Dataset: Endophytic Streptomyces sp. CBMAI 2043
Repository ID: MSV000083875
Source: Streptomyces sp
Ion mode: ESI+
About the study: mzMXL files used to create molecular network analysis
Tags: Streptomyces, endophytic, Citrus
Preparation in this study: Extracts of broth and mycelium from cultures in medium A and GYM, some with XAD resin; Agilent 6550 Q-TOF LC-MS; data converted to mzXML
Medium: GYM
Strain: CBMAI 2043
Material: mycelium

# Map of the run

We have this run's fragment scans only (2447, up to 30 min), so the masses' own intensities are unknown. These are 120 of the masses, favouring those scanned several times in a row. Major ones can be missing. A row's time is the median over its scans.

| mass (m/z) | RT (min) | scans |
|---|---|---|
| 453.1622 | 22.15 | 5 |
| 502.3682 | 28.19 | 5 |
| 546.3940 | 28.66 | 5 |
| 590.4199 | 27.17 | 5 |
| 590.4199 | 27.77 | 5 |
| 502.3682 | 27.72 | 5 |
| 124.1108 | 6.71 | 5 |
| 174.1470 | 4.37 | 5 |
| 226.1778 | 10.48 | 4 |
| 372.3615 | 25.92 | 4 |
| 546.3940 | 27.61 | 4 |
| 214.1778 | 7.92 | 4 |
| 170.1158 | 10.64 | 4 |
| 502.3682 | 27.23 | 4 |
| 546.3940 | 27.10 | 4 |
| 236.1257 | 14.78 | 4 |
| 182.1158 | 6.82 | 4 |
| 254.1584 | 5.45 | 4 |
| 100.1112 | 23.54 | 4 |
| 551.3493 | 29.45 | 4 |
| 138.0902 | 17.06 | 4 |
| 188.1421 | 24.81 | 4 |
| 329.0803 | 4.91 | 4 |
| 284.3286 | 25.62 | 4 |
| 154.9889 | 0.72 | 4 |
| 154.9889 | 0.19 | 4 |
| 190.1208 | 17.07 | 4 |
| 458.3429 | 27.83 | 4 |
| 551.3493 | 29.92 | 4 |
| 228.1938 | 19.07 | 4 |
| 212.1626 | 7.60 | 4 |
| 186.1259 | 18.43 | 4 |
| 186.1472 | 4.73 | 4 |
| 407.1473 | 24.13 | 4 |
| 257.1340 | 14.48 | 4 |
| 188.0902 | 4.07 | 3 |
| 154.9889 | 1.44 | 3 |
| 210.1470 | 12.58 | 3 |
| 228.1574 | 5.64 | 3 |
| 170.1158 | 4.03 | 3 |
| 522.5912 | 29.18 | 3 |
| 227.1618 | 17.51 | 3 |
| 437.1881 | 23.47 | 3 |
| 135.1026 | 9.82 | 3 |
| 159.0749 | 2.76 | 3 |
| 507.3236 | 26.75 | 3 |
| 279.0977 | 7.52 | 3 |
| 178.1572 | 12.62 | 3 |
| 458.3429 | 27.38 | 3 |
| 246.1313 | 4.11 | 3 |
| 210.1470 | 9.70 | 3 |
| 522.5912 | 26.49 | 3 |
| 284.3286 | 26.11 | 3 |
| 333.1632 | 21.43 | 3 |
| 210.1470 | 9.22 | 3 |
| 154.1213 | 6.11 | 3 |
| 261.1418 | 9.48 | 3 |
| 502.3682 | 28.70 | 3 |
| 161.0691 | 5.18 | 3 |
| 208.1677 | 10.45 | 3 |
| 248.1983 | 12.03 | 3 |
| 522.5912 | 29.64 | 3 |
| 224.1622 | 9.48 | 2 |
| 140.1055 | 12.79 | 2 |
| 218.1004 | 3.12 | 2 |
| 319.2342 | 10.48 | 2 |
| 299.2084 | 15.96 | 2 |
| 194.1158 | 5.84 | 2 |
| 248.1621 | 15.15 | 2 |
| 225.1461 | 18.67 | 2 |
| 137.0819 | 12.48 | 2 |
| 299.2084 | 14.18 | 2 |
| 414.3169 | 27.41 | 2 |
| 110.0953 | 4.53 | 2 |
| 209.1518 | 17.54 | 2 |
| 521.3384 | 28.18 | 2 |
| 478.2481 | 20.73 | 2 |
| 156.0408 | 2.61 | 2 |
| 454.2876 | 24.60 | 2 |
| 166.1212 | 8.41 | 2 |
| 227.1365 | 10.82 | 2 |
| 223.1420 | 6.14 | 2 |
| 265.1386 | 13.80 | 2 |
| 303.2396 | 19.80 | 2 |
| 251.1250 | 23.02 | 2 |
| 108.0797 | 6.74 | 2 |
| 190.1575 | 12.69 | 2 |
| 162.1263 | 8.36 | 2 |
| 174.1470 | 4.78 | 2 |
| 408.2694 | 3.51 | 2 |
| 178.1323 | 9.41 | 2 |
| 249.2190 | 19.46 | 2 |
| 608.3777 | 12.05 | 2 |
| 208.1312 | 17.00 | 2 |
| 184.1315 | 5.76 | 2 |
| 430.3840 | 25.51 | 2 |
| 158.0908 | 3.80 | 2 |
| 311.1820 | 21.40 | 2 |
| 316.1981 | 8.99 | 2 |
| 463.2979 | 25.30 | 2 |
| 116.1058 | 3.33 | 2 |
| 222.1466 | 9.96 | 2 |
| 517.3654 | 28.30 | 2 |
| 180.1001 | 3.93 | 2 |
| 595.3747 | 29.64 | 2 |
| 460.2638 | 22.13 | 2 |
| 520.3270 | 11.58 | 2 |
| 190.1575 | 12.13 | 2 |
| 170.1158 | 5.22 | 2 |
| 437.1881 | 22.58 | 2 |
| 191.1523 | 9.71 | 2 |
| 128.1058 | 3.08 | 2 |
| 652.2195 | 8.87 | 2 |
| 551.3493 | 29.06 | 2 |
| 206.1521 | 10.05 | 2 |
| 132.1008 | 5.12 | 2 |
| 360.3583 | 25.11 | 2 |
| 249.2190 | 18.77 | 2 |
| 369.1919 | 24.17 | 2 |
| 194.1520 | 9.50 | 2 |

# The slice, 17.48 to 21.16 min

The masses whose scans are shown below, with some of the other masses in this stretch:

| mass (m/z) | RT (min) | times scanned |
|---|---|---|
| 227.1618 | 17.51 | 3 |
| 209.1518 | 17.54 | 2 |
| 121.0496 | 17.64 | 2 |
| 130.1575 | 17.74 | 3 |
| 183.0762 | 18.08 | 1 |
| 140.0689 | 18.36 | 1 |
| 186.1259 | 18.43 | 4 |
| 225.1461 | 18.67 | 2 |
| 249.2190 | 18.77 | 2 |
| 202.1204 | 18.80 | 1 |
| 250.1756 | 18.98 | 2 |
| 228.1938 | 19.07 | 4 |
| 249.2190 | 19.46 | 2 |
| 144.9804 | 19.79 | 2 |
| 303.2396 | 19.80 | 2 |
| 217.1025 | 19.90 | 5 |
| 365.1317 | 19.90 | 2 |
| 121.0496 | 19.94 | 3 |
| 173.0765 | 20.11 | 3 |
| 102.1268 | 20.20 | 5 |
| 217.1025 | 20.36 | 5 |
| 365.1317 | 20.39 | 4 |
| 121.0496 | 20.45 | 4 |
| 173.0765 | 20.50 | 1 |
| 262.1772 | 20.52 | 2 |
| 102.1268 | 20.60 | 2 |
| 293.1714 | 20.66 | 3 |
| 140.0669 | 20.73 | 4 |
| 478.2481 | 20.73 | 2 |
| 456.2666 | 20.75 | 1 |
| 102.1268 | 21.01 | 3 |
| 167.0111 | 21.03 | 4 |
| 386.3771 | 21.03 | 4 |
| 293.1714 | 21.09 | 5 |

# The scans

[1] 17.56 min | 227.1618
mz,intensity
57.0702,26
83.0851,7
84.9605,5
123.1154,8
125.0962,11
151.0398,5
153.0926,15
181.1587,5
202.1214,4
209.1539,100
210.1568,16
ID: Ion formula C13H23O3+; adduct and structure open. This scan alone may not settle the call.
Assigned peaks: 209.1539 = C13H21O2+ loss of H2O; 181.1587 = C12H21O+ loss of CH2O2; 125.0962 = C8H13O+ loss of C5H10O2; 83.0851 = C6H11+ loss of C7H12O3; 57.0702 = C4H9+ loss of C9H14O3

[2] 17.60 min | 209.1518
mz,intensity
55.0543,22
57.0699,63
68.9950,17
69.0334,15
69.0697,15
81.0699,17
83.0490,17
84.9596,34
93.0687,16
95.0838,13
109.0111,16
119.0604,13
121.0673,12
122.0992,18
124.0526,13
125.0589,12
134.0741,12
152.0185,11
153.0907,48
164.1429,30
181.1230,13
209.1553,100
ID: Mass differences fit C2H4 to 181.1230, C4H8 to 153.0907. By mass alone: 164.1429 C11H18N+, 81.0699 C6H9+, 69.0697 C5H9+, 57.0699 C4H9+, 55.0543 C4H7+.

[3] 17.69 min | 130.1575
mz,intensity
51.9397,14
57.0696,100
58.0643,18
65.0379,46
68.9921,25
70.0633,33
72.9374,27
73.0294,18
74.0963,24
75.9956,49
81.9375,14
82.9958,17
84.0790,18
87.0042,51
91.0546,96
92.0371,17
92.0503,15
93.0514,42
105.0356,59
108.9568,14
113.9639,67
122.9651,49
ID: Tentative composition C8H20N+. Much of the strong signal is not assigned to this ion.

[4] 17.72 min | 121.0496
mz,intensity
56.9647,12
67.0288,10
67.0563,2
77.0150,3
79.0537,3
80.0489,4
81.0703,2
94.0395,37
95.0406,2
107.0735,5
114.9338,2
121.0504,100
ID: [M+H]+ of C5H4N4; best candidate, uncertain: Purine, c1ncc2nc[nH]c2n1. This scan alone may not settle the call.
Assigned peaks: 121.0504 = precursor; 94.0395 = C4H4N3+ loss of HCN; 67.0288 = C3H3N2+ loss of C2H2N2
Chance of each structure for C5H4N4 [M+H]+: 0.67 Purine, c1ncc2nc[nH]c2n1; 0.05 2-(1H-azirin-2-yl)-1,3,5-triazine, C1=C(c2ncncn2)N1; 0.05 1H-pyrrolo[2,3-d]imidazol-5-imine, N=C1C=c2[nH]cnc2=N1; 0.03 2,4,7,8-tetrazabicyclo[4.2.1]nona-1(8),2,4,6(9)-tetraene, C1=NC=Nc2cc1[nH]n2; 0.20 not listed

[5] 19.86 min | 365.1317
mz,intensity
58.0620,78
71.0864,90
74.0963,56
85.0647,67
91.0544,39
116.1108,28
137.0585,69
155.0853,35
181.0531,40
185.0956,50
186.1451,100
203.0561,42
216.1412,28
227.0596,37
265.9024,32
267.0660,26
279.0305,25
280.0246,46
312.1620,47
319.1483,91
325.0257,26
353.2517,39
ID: By mass alone: 155.0853 C12H11+, 91.0544 C7H7+, 74.0963 C4H12N+.

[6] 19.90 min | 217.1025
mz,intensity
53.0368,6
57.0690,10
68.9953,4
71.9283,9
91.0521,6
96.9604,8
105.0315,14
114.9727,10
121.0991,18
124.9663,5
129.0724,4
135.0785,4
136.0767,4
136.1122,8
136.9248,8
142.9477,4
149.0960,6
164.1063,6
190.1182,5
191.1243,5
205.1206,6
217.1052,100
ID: By mass alone: 136.1122 C9H14N+.

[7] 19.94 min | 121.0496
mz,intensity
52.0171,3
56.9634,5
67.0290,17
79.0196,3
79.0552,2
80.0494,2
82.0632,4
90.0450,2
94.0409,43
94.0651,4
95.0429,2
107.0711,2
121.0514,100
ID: Likely formula C5H4N4 ([M+H]+, ion C5H5N4+). This scan alone may not settle the call.
Assigned peaks: 121.0514 = precursor; 94.0409 = C4H4N3+ loss of HCN; 67.0290 = C3H3N2+ loss of C2H2N2
Chance of each structure for C5H4N4 [M+H]+: 0.37 Purine, c1ncc2nc[nH]c2n1; 0.08 4-aminopyrimidine-5-carbonitrile, N#Cc1cncnc1N; 0.06 N=C1N=Cc2[nH]cnc21 (in silico); 0.06 1H-pyrrolo[2,3-d]imidazol-5-imine, N=C1C=c2[nH]cnc2=N1; 0.03 1,5-dihydropyrazole-4,4-dicarbonitrile, N#CC1(C#N)C=NNC1; 0.40 not listed

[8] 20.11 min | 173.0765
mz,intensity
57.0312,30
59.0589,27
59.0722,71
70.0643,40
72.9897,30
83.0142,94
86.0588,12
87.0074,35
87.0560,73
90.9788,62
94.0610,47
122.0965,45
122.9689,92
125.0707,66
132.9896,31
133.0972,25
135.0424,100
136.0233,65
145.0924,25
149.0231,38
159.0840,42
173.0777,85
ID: By mass alone: 87.0560 C3H7N2O+.

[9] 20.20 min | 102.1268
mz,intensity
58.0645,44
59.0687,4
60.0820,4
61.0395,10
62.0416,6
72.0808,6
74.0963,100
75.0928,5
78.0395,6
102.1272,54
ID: Likely formula C6H15N ([M+H]+, ion C6H16N+). Class: Organonitrogen compounds.
Assigned peaks: 102.1272 = precursor; 74.0963 = C4H12N+ loss of C2H4; 72.0808 = C4H10N+ loss of C2H6; 58.0645 = C3H8N+ loss of C3H8
Chance of each structure for C6H15N [M+H]+: 0.45 Triethylamine, CCN(CC)CC; 0.55 not listed

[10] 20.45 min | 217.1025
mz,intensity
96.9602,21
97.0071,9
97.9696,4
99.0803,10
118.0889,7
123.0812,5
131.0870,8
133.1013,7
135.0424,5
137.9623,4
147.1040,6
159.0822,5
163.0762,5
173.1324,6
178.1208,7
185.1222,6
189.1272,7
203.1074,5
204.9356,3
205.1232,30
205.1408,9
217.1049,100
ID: By mass alone: 123.0812 C8H11O+.

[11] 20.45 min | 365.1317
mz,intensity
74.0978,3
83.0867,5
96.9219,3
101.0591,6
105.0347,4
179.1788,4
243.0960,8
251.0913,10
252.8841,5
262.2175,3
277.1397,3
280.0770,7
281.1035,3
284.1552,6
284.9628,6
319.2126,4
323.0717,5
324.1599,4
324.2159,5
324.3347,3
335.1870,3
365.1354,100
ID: Tentative composition C20H22NaO5+. This scan alone may not settle the call.

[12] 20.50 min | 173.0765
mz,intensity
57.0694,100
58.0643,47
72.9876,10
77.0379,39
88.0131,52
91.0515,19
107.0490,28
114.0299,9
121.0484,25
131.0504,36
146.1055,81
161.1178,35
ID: By mass alone: 57.0694 C4H9+.

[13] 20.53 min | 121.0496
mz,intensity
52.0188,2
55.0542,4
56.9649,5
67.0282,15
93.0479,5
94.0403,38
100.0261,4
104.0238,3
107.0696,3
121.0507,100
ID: Likely formula C5H4N4 ([M+H]+, ion C5H5N4+). This scan alone may not settle the call.
Assigned peaks: 121.0507 = precursor; 94.0403 = C4H4N3+ loss of HCN; 67.0282 = C3H3N2+ loss of C2H2N2; 52.0188 = C3H2N+ loss of C2H3N3
Chance of each structure for C5H4N4 [M+H]+: 0.39 Purine, c1ncc2nc[nH]c2n1; 0.19 2-(1H-azirin-2-yl)-1,3,5-triazine, C1=C(c2ncncn2)N1; 0.05 1H-pyrrolo[2,3-d]imidazol-5-imine, N=C1C=c2[nH]cnc2=N1; 0.37 not listed

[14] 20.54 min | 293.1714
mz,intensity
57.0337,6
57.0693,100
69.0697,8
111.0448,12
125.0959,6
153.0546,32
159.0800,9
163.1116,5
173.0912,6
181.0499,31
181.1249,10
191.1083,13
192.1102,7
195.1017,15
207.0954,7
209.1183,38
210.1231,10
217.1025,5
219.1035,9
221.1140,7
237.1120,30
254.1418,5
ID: Tentative composition C17H25O4+. This scan alone may not settle the call.
Assigned peaks: 237.1120 = C13H17O4+ loss of C4H8; 209.1183 = C12H17O3+ loss of C5H8O; 195.1017 = C11H15O3+ loss of C6H10O; 181.0499 = C9H9O4+ loss of C8H16; 163.1116 = C11H15O+ loss of C6H10O3; 159.0800 = C11H11O+ loss of C6H14O3; 153.0546 = C8H9O3+ loss of C9H16O; 125.0959 = C8H13O+ loss of C9H12O3; 111.0448 = C6H7O2+ loss of C11H18O2; 69.0697 = C5H9+; 57.0693 = C4H9+; 57.0337 = C3H5O+

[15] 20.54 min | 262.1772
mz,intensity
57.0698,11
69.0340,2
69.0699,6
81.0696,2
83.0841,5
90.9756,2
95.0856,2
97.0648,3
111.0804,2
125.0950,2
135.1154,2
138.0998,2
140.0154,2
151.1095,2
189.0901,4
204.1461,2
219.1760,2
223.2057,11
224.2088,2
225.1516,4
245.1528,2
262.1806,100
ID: Tentative composition C16H24NO2+.
Assigned peaks: 262.1806 = precursor; 245.1528 = C16H21O2+ loss of NH3; 225.1516 = C16H19N+•; 189.0901 = C12H13O2+ loss of C4H11N; 111.0804 = C7H11O+ loss of C9H13NO; 97.0648 = C6H9O+ loss of C10H15NO; 95.0856 = C7H11+ loss of C9H13NO2; 81.0696 = C6H9+ loss of C10H15NO2; 69.0699 = C5H9+ loss of C11H15NO2; 69.0340 = C4H5O+ loss of C12H19NO; 57.0698 = C4H9+

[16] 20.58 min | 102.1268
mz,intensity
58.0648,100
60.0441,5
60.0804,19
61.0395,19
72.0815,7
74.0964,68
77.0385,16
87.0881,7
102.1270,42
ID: [M+H]+ of C6H15N; best candidate, uncertain: Triethylamine, CCN(CC)CC. Class: Organonitrogen compounds.
Assigned peaks: 102.1270 = precursor; 74.0964 = C4H12N+ loss of C2H4; 72.0815 = C4H10N+ loss of C2H6; 60.0804 = C3H10N+ loss of C3H6; 58.0648 = C3H8N+ loss of C3H8
Chance of each structure for C6H15N [M+H]+: 0.63 Triethylamine, CCN(CC)CC; 0.37 not listed

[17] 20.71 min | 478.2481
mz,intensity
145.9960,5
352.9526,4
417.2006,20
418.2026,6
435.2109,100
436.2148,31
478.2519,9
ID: A weak lead: LPE 15:0;O, C20H42NO8P, [M+Na]+.
Assigned peaks: 478.2519 = precursor; 435.2109 = C18H37NaO8P+ loss of C2H5N; 417.2006 = C18H35NaO7P+ loss of C2H7NO

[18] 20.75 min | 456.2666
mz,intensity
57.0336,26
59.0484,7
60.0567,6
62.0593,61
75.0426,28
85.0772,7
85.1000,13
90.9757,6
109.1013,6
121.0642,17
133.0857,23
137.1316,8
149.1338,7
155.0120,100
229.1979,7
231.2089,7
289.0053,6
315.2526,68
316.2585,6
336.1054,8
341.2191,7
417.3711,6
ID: Elutes with scan 17, and together they fit one molecule, C20H42NO8P, as [M+Na]+ there and [M+H]+ here. A weak lead: LPE 15:0;O, C20H42NO8P, [M+H]+. Another ion of the same compound would help confirm this.
Assigned peaks: 315.2526 = C18H35O4+ loss of C2H8NO4P; 137.1316 = C10H17+; 133.0857 = C6H13O3+; 121.0642 = C8H9O+; 109.1013 = C8H13+; 62.0593 = C2H8NO+; 59.0484 = C3H7O+; 57.0336 = C3H5O+

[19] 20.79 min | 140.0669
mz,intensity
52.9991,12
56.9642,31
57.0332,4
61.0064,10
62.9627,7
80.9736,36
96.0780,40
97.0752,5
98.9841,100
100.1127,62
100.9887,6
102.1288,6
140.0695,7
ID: Tentative composition C5H11NNaO2+. The call may need more than this one scan. Much of the strong signal is not assigned to this ion.

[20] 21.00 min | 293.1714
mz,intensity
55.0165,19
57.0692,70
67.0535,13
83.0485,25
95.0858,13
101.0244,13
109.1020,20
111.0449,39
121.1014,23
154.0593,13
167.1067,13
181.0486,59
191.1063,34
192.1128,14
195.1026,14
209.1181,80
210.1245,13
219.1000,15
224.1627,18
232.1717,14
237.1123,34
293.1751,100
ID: Tentative composition C17H25O4+. This scan alone may not settle the call.
Assigned peaks: 293.1751 = precursor; 237.1123 = C13H17O4+ loss of C4H8; 210.1245 = C12H18O3+•; 209.1181 = C12H17O3+ loss of C5H8O; 195.1026 = C11H15O3+ loss of C6H10O; 191.1063 = C12H15O2+ loss of C5H10O2; 167.1067 = C10H15O2+ loss of C7H10O2; 121.1014 = C9H13+ loss of C8H12O4; 111.0449 = C6H7O2+ loss of C11H18O2; 109.1020 = C8H13+ loss of C9H12O4; 95.0858 = C7H11+ loss of C10H14O4; 83.0485 = C5H7O+; 67.0535 = C5H7+; 57.0692 = C4H9+

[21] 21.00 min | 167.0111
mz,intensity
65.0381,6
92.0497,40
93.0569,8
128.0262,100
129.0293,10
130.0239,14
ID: No annotation.

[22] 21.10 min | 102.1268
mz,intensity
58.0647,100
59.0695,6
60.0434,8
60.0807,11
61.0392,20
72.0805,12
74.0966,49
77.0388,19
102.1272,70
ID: [M+H]+ of C6H15N; best candidate, uncertain: Triethylamine, CCN(CC)CC. Class: Organonitrogen compounds.
Assigned peaks: 102.1272 = precursor; 74.0966 = C4H12N+ loss of C2H4; 72.0805 = C4H10N+ loss of C2H6; 60.0807 = C3H10N+ loss of C3H6; 58.0647 = C3H8N+ loss of C3H8
Chance of each structure for C6H15N [M+H]+: 0.63 Triethylamine, CCN(CC)CC; 0.37 not listed

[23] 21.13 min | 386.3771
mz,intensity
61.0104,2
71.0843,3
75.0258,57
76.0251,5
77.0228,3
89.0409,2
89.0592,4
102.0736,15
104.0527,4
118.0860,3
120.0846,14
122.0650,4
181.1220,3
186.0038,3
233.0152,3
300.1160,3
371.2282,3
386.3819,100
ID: By mass alone: 89.0592 C4H9O2+, 77.0228 C2H5O3+.

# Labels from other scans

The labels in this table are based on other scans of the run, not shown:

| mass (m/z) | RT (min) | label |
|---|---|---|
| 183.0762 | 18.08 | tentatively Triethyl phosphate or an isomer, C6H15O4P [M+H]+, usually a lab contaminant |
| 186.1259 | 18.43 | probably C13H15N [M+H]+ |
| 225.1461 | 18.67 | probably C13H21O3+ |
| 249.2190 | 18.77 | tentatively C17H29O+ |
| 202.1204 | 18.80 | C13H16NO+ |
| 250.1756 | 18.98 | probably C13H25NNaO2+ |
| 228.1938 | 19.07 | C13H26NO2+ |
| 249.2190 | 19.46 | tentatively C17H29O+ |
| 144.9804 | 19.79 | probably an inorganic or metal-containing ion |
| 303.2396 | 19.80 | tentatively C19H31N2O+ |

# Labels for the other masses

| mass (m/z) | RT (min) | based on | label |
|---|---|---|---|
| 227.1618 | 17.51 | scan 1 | probably C13H23O3+ |
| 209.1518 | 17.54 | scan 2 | unlabelled |
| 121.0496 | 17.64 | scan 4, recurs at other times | tentatively Purine, C5H4N4 [M+H]+ (perhaps background, or a peak's tail) |
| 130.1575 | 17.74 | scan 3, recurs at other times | tentatively C8H20N+ (the spectrum may be mixed) (perhaps background, or a peak's tail) |
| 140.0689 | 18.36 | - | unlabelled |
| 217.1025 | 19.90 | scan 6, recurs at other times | unlabelled (perhaps background, or a peak's tail) |
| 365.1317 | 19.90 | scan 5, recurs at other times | unlabelled (perhaps background, or a peak's tail) |
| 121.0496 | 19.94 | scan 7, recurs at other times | probably C5H4N4 [M+H]+ (perhaps background, or a peak's tail) |
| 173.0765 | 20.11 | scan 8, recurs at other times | unlabelled (perhaps background, or a peak's tail) |
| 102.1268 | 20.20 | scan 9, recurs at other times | probably C6H15N [M+H]+ (perhaps background, or a peak's tail) |
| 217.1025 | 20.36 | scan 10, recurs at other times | unlabelled (perhaps background, or a peak's tail) |
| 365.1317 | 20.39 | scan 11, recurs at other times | tentatively C20H22NaO5+ (perhaps background, or a peak's tail) |
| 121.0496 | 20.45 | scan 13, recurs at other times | probably C5H4N4 [M+H]+ (perhaps background, or a peak's tail) |
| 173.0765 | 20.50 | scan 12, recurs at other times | unlabelled (perhaps background, or a peak's tail) |
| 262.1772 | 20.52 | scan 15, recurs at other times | tentatively C16H24NO2+ (perhaps background, or a peak's tail) |
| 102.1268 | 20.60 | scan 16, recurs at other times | tentatively Triethylamine, C6H15N [M+H]+, usually a lab contaminant (perhaps background, or a peak's tail) |
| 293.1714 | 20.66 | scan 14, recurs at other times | tentatively C17H25O4+ (perhaps background, or a peak's tail) |
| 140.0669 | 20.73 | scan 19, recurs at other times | tentatively C5H11NNaO2+ (the spectrum may be mixed) (perhaps background, or a peak's tail) |
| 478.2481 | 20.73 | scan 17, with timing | probably [M+Na]+ of the molecule that gives 456.2666 (tentatively LPE 15:0;O) |
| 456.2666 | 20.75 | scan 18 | tentatively LPE 15:0;O, C20H42NO8P [M+H]+ |
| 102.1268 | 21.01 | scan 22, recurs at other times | tentatively Triethylamine, C6H15N [M+H]+, usually a lab contaminant (perhaps background, or a peak's tail) |
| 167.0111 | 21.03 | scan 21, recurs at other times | unlabelled (perhaps background, or a peak's tail) |
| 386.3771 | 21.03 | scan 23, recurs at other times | unlabelled (perhaps background, or a peak's tail) |
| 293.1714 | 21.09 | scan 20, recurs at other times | tentatively C17H25O4+ (perhaps background, or a peak's tail) |

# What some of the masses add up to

- At 20.75 min, 2 masses probably come from one molecule, tentatively LPE 15:0;O (C20H42NO8P): 456.2666 [M+H]+ and 478.2481 [M+Na]+.